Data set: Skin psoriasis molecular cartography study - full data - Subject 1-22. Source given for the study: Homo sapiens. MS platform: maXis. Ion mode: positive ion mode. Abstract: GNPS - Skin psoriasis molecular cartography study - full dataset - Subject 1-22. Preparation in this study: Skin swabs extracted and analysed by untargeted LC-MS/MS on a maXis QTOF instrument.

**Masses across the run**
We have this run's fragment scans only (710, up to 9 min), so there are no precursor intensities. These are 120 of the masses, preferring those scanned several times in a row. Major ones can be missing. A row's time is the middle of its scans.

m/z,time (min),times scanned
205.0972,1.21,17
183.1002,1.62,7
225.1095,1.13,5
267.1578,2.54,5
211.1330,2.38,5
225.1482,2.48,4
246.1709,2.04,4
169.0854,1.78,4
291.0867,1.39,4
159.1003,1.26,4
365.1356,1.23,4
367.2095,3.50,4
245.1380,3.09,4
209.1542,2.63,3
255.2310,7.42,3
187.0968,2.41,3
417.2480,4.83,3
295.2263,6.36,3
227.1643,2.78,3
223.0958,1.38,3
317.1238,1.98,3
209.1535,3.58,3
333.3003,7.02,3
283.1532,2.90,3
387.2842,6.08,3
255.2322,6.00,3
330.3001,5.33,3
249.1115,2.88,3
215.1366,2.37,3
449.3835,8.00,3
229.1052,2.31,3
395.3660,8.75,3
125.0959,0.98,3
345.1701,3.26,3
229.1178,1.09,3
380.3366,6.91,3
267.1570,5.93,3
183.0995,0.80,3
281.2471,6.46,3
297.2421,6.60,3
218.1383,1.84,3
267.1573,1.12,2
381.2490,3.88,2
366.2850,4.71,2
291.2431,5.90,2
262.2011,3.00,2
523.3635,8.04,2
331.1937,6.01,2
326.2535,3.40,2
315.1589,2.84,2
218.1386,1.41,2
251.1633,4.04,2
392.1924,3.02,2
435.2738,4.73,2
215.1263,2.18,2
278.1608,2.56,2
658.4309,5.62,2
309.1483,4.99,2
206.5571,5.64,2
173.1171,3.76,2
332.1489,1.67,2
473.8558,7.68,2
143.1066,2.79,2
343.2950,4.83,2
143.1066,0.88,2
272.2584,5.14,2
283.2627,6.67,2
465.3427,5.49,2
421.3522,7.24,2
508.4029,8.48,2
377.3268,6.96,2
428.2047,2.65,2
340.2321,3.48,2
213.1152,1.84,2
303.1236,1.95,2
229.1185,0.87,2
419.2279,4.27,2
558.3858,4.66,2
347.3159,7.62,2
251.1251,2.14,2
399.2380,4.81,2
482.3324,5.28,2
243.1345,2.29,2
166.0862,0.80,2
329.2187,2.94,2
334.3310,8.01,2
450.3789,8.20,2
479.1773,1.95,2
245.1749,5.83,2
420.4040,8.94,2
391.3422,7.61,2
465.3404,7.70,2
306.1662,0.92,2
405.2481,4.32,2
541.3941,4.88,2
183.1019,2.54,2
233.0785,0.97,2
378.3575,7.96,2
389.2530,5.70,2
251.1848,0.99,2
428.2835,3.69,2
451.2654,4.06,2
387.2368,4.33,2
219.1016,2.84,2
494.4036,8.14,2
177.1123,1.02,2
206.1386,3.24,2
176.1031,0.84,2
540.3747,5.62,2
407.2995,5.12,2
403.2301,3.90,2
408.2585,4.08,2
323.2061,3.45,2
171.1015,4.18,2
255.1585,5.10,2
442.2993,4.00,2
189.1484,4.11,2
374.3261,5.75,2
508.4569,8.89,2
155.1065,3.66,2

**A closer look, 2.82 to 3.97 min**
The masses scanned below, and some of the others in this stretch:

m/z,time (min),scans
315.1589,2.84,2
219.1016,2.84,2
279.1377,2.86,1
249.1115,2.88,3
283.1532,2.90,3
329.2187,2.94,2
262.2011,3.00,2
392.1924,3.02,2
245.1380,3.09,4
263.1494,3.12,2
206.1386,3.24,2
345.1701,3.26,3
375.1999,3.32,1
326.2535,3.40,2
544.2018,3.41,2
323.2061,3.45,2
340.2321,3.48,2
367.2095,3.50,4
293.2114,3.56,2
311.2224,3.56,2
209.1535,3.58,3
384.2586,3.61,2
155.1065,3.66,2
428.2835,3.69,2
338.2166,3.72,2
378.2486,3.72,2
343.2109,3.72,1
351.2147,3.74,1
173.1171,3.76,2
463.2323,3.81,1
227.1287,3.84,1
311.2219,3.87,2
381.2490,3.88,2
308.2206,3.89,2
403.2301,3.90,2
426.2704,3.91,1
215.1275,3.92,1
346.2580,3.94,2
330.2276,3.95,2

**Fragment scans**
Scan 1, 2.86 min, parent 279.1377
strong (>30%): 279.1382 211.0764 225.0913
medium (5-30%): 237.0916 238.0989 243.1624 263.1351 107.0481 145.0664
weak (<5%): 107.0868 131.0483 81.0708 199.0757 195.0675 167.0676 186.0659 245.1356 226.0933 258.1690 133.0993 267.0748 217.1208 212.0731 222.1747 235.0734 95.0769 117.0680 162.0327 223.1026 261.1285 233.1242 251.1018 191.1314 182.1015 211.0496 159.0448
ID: The ion is C19H19O2+.
Peak assignments:
279.1382 C19H19O2+ (precursor)
261.1285 C19H17O+ (H2O lost)
238.0989 C16H14O2+•
237.0916 C16H13O2+ (C3H6 lost)
235.0734 C16H11O2+ (C3H8 lost)
225.0913 C15H13O2+ (C4H6 lost)
211.0764 C14H11O2+ (C5H8 lost)
199.0757 C13H11O2+ (C6H8 lost)
159.0448 C10H7O2+ (C9H12 lost)
131.0483 C9H7O+ (C10H12O lost)
107.0481 C7H7O+ (C12H12O lost)
81.0708 C6H9+ (C13H10O2 lost)
Structure candidates, most likely first:
Oc1ccc2cc1Oc1ccc(cc1)CCC=CC=CC2 as [M+H]+ (14%)
Oc1ccc2cc1-c1cc(ccc1O)CCC=CC=CC2 as [M+H]+ (6%)
Chiricanine B, CC1(C)Oc2cc(C=Cc3ccccc3)cc(O)c2CC1O as [M+H-H2O]+ (4%)
something else (76%)

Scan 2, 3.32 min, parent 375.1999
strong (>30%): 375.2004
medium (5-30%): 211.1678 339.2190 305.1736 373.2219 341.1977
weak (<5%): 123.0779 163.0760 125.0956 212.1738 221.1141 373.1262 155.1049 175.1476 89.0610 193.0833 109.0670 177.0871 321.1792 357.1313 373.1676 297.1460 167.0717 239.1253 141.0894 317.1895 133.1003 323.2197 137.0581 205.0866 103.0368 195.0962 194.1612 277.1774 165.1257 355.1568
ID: Tentative composition C16H32NaO8+. This ion alone may not settle the call.

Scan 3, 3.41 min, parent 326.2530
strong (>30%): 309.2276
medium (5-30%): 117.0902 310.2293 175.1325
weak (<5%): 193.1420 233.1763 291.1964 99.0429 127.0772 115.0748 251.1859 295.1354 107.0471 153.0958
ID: Ion C15H36NO6+, likely [M+NH4]+ of C15H32O6; structure open. Class: Organooxygen compounds.
Peak assignments:
309.2276 C15H33O6+ (NH3 lost)
193.1420 C9H21O4+ (C6H15NO2 lost)
175.1325 C9H19O3+
117.0902 C6H13O2+
Structure candidates for C15H32O6 [M+NH4]+, most likely first:
OCCCOCCCOCCCOCCCOCCCO (35%)
PPG (5), CC(O)COC(C)COC(C)COC(C)COC(C)CO (14%)
CC(O)COCC(C)OC(C)COCC(C)OC(C)CO (5%)
something else (46%)

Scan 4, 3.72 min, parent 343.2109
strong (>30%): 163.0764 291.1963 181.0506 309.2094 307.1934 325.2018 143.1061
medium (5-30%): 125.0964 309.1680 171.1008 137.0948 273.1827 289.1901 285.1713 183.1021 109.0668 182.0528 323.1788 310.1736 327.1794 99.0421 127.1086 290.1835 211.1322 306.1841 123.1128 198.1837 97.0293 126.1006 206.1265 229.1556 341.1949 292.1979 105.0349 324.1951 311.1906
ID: Tentative composition C18H31O6+. This scan alone may not settle the call.

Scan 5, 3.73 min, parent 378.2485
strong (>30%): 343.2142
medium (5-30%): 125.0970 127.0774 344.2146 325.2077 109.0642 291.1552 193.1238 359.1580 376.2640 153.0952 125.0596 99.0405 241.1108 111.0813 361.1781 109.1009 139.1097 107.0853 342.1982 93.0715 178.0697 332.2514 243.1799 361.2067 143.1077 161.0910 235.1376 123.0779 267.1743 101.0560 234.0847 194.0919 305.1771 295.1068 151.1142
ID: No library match. Formula: undetermined. Fragments with one fitting formula: 161.0910 C6H13N2O3+, 125.0970 C8H13O+, 111.0813 C7H11O+, 109.1009 C8H13+, 107.0853 C8H11+.

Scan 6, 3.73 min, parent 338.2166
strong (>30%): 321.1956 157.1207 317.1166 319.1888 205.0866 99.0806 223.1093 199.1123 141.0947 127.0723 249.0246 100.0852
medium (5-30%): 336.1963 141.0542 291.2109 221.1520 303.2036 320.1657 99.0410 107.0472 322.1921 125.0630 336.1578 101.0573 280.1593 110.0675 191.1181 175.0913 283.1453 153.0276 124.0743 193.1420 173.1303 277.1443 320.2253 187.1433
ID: The ion is C15H32NO7+. This scan alone may not settle the call.

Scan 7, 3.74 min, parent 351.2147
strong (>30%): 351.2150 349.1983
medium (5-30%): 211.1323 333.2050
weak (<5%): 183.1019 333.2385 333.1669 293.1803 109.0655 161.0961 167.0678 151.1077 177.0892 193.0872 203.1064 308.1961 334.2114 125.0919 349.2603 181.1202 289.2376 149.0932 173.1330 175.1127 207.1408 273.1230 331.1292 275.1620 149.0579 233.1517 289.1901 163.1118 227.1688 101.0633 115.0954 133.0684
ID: Tentative composition C20H31O5+. This scan alone may not settle the call.

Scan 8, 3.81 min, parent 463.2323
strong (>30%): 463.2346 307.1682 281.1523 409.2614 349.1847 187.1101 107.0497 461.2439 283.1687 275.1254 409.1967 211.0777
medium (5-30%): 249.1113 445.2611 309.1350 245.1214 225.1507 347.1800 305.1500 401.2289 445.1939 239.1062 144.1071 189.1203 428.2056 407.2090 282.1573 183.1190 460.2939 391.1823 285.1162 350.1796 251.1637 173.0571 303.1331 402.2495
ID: The ion is C25H35O8+. This scan alone may not settle the call.

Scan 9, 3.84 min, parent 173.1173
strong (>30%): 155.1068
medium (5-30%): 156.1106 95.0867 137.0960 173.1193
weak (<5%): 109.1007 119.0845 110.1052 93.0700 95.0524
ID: Ion C9H17O3+, likely [M+H]+ of C9H16O3; structure open. This scan alone may not settle the call.
Peak assignments:
155.1068 C9H15O2+ (H2O lost)
137.0960 C9H13O+ (2 H2O lost)
109.1007 C8H13+ (CH2O2 + H2O lost)
Structure candidates for C9H16O3 [M+H]+, most likely first:
Hexacyclonate, O=C(O)CC1(CO)CCCCC1 (20%)
6-(2-hydroxybutyl)oxan-2-one, CCC(O)CC1CCCC(=O)O1 (7%)
FA 9:1+1O, O=CCCCCCCCC(=O)O (7%)
8-oxo-nonanoic acid, CC(=O)CCCCCCC(=O)O (6%)
something else (60%)

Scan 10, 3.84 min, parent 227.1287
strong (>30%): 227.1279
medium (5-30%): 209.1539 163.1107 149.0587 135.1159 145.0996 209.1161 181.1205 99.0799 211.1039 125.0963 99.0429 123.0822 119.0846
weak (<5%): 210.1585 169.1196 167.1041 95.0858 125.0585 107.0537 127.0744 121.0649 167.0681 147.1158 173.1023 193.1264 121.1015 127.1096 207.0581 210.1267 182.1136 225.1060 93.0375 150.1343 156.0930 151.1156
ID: Tentative composition C12H19O4+.
Peak assignments:
227.1279 C12H19O4+ (precursor)
209.1161 C12H17O3+ (H2O lost)
163.1107 C11H15O+ (CH2O2 + H2O lost)
156.0930 C12H12+•
149.0587 C9H9O2+
147.1158 C11H15+ (CH4O4 lost)
135.1159 C10H15+ (C2H4O4 lost)
127.0744 C7H11O2+ (C5H8O2 lost)
125.0963 C8H13O+ (C4H6O3 lost)
125.0585 C7H9O2+ (C5H10O2 lost)
121.1015 C9H13+ (C3H6O4 lost)
121.0649 C8H9O+ (C4H10O3 lost)
119.0846 C9H11+ (C3H8O4 lost)
99.0799 C6H11O+ (C6H8O3 lost)
99.0429 C5H7O2+ (C7H12O2 lost)
95.0858 C7H11+ (C5H8O4 lost)

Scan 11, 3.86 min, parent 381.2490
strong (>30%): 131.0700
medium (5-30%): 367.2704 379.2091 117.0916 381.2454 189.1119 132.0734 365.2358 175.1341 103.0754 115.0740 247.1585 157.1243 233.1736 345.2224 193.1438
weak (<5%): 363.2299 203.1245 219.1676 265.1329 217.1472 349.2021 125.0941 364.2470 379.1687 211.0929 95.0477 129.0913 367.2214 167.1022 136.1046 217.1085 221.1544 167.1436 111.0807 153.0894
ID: Tentative composition C18H37O8+. This ion alone may not settle the call.
Peak assignments:
381.2454 C18H37O8+ (precursor)
233.1736 C12H25O4+ (C6H12O4 lost)
193.1438 C9H21O4+ (C9H16O4 lost)
189.1119 C9H17O4+ (C9H20O4 lost)
131.0700 C6H11O3+
117.0916 C6H13O2+
115.0740 C6H11O2+
103.0754 C5H11O2+

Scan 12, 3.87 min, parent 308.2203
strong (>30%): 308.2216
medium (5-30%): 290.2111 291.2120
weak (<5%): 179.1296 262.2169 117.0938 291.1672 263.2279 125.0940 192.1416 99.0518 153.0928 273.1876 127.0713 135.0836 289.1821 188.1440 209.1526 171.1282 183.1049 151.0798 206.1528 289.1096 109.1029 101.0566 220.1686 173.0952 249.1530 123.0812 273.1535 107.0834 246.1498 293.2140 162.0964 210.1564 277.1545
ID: Tentative composition C18H30NO3+.

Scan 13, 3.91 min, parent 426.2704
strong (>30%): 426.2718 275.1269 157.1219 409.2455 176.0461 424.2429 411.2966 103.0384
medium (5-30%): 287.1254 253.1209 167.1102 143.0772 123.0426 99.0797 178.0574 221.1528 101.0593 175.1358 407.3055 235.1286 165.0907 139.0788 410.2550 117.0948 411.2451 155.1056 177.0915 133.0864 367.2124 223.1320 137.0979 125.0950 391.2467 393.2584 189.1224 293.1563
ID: The ion is C19H40NO9+. This scan alone may not settle the call.

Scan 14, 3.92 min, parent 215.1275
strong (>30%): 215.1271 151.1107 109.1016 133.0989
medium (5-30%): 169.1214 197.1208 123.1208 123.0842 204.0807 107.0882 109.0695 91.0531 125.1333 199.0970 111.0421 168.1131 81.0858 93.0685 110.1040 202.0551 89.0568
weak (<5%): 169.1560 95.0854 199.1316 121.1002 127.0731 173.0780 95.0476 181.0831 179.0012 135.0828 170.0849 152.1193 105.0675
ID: Ion C11H19O4+, likely [M+H]+ of C11H18O4; structure open.
Peak assignments:
215.1271 C11H19O4+ (precursor)
199.0970 C10H15O4+ (CH4 lost)
169.1214 C10H17O2+ (CH2O2 lost)
151.1107 C10H15O+ (CH2O2 + H2O lost)
125.1333 C9H17+ (C2H2O4 lost)
121.1002 C9H13+ (C2H6O4 lost)
109.1016 C8H13+ (C3H6O4 lost)
95.0854 C7H11+ (C4H8O4 lost)
93.0685 C7H9+ (C4H10O4 lost)
91.0531 C7H7+

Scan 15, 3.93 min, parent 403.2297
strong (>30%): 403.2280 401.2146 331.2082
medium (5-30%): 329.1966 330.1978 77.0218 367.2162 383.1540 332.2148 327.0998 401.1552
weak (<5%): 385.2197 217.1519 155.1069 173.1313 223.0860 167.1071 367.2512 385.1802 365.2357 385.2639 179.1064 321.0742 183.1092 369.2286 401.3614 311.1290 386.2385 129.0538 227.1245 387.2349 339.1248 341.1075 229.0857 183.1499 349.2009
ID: The ion is C18H36NaO8+. This scan alone may not settle the call.

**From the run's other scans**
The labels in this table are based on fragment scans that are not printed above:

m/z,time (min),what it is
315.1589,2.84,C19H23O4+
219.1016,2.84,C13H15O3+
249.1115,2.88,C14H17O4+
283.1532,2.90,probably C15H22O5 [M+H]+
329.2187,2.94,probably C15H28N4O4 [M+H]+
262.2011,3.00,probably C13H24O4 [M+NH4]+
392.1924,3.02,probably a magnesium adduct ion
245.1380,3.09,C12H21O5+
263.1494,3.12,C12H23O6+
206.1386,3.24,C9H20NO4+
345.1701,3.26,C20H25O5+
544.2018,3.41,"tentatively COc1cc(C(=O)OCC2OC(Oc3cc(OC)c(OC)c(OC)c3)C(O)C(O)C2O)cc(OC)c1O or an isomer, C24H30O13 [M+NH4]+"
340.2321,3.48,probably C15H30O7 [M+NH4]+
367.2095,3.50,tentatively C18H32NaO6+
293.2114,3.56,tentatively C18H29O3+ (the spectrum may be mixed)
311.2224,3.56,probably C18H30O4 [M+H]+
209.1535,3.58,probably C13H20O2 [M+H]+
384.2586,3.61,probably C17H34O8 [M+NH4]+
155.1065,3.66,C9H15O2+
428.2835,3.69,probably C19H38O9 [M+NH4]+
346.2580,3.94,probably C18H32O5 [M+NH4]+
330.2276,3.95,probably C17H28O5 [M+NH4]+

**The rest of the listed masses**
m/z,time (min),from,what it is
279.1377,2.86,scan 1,C19H19O2+
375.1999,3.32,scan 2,tentatively C16H32NaO8+
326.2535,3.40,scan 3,probably C15H32O6 [M+NH4]+
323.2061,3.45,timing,probably [M+H]+ of the molecule that gives 340.2321 (C15H30O7)
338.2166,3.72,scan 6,probably C15H32NO7+
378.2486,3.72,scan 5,no label
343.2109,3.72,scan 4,tentatively C18H31O6+
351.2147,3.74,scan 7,tentatively C20H31O5+
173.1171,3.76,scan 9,probably C9H16O3 [M+H]+
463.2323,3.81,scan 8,probably C25H35O8+
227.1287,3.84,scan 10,tentatively C12H19O4+
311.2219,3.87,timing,probably [M+H-H2O]+ of the molecule that gives 346.2580 (C18H32O5)
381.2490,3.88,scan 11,tentatively C18H37O8+
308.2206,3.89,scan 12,tentatively C18H30NO3+
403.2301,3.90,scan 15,probably C18H36NaO8+
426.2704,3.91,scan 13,probably C19H40NO9+
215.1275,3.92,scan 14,probably C11H18O4 [M+H]+

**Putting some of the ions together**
- At 3.48 min, 2 masses probably come from one molecule, C15H30O7: 340.2321 [M+NH4]+ and 323.2061 [M+H]+.
- At 3.94 min, 2 masses probably come from one molecule, C18H32O5: 346.2580 [M+NH4]+ and 311.2219 [M+H-H2O]+.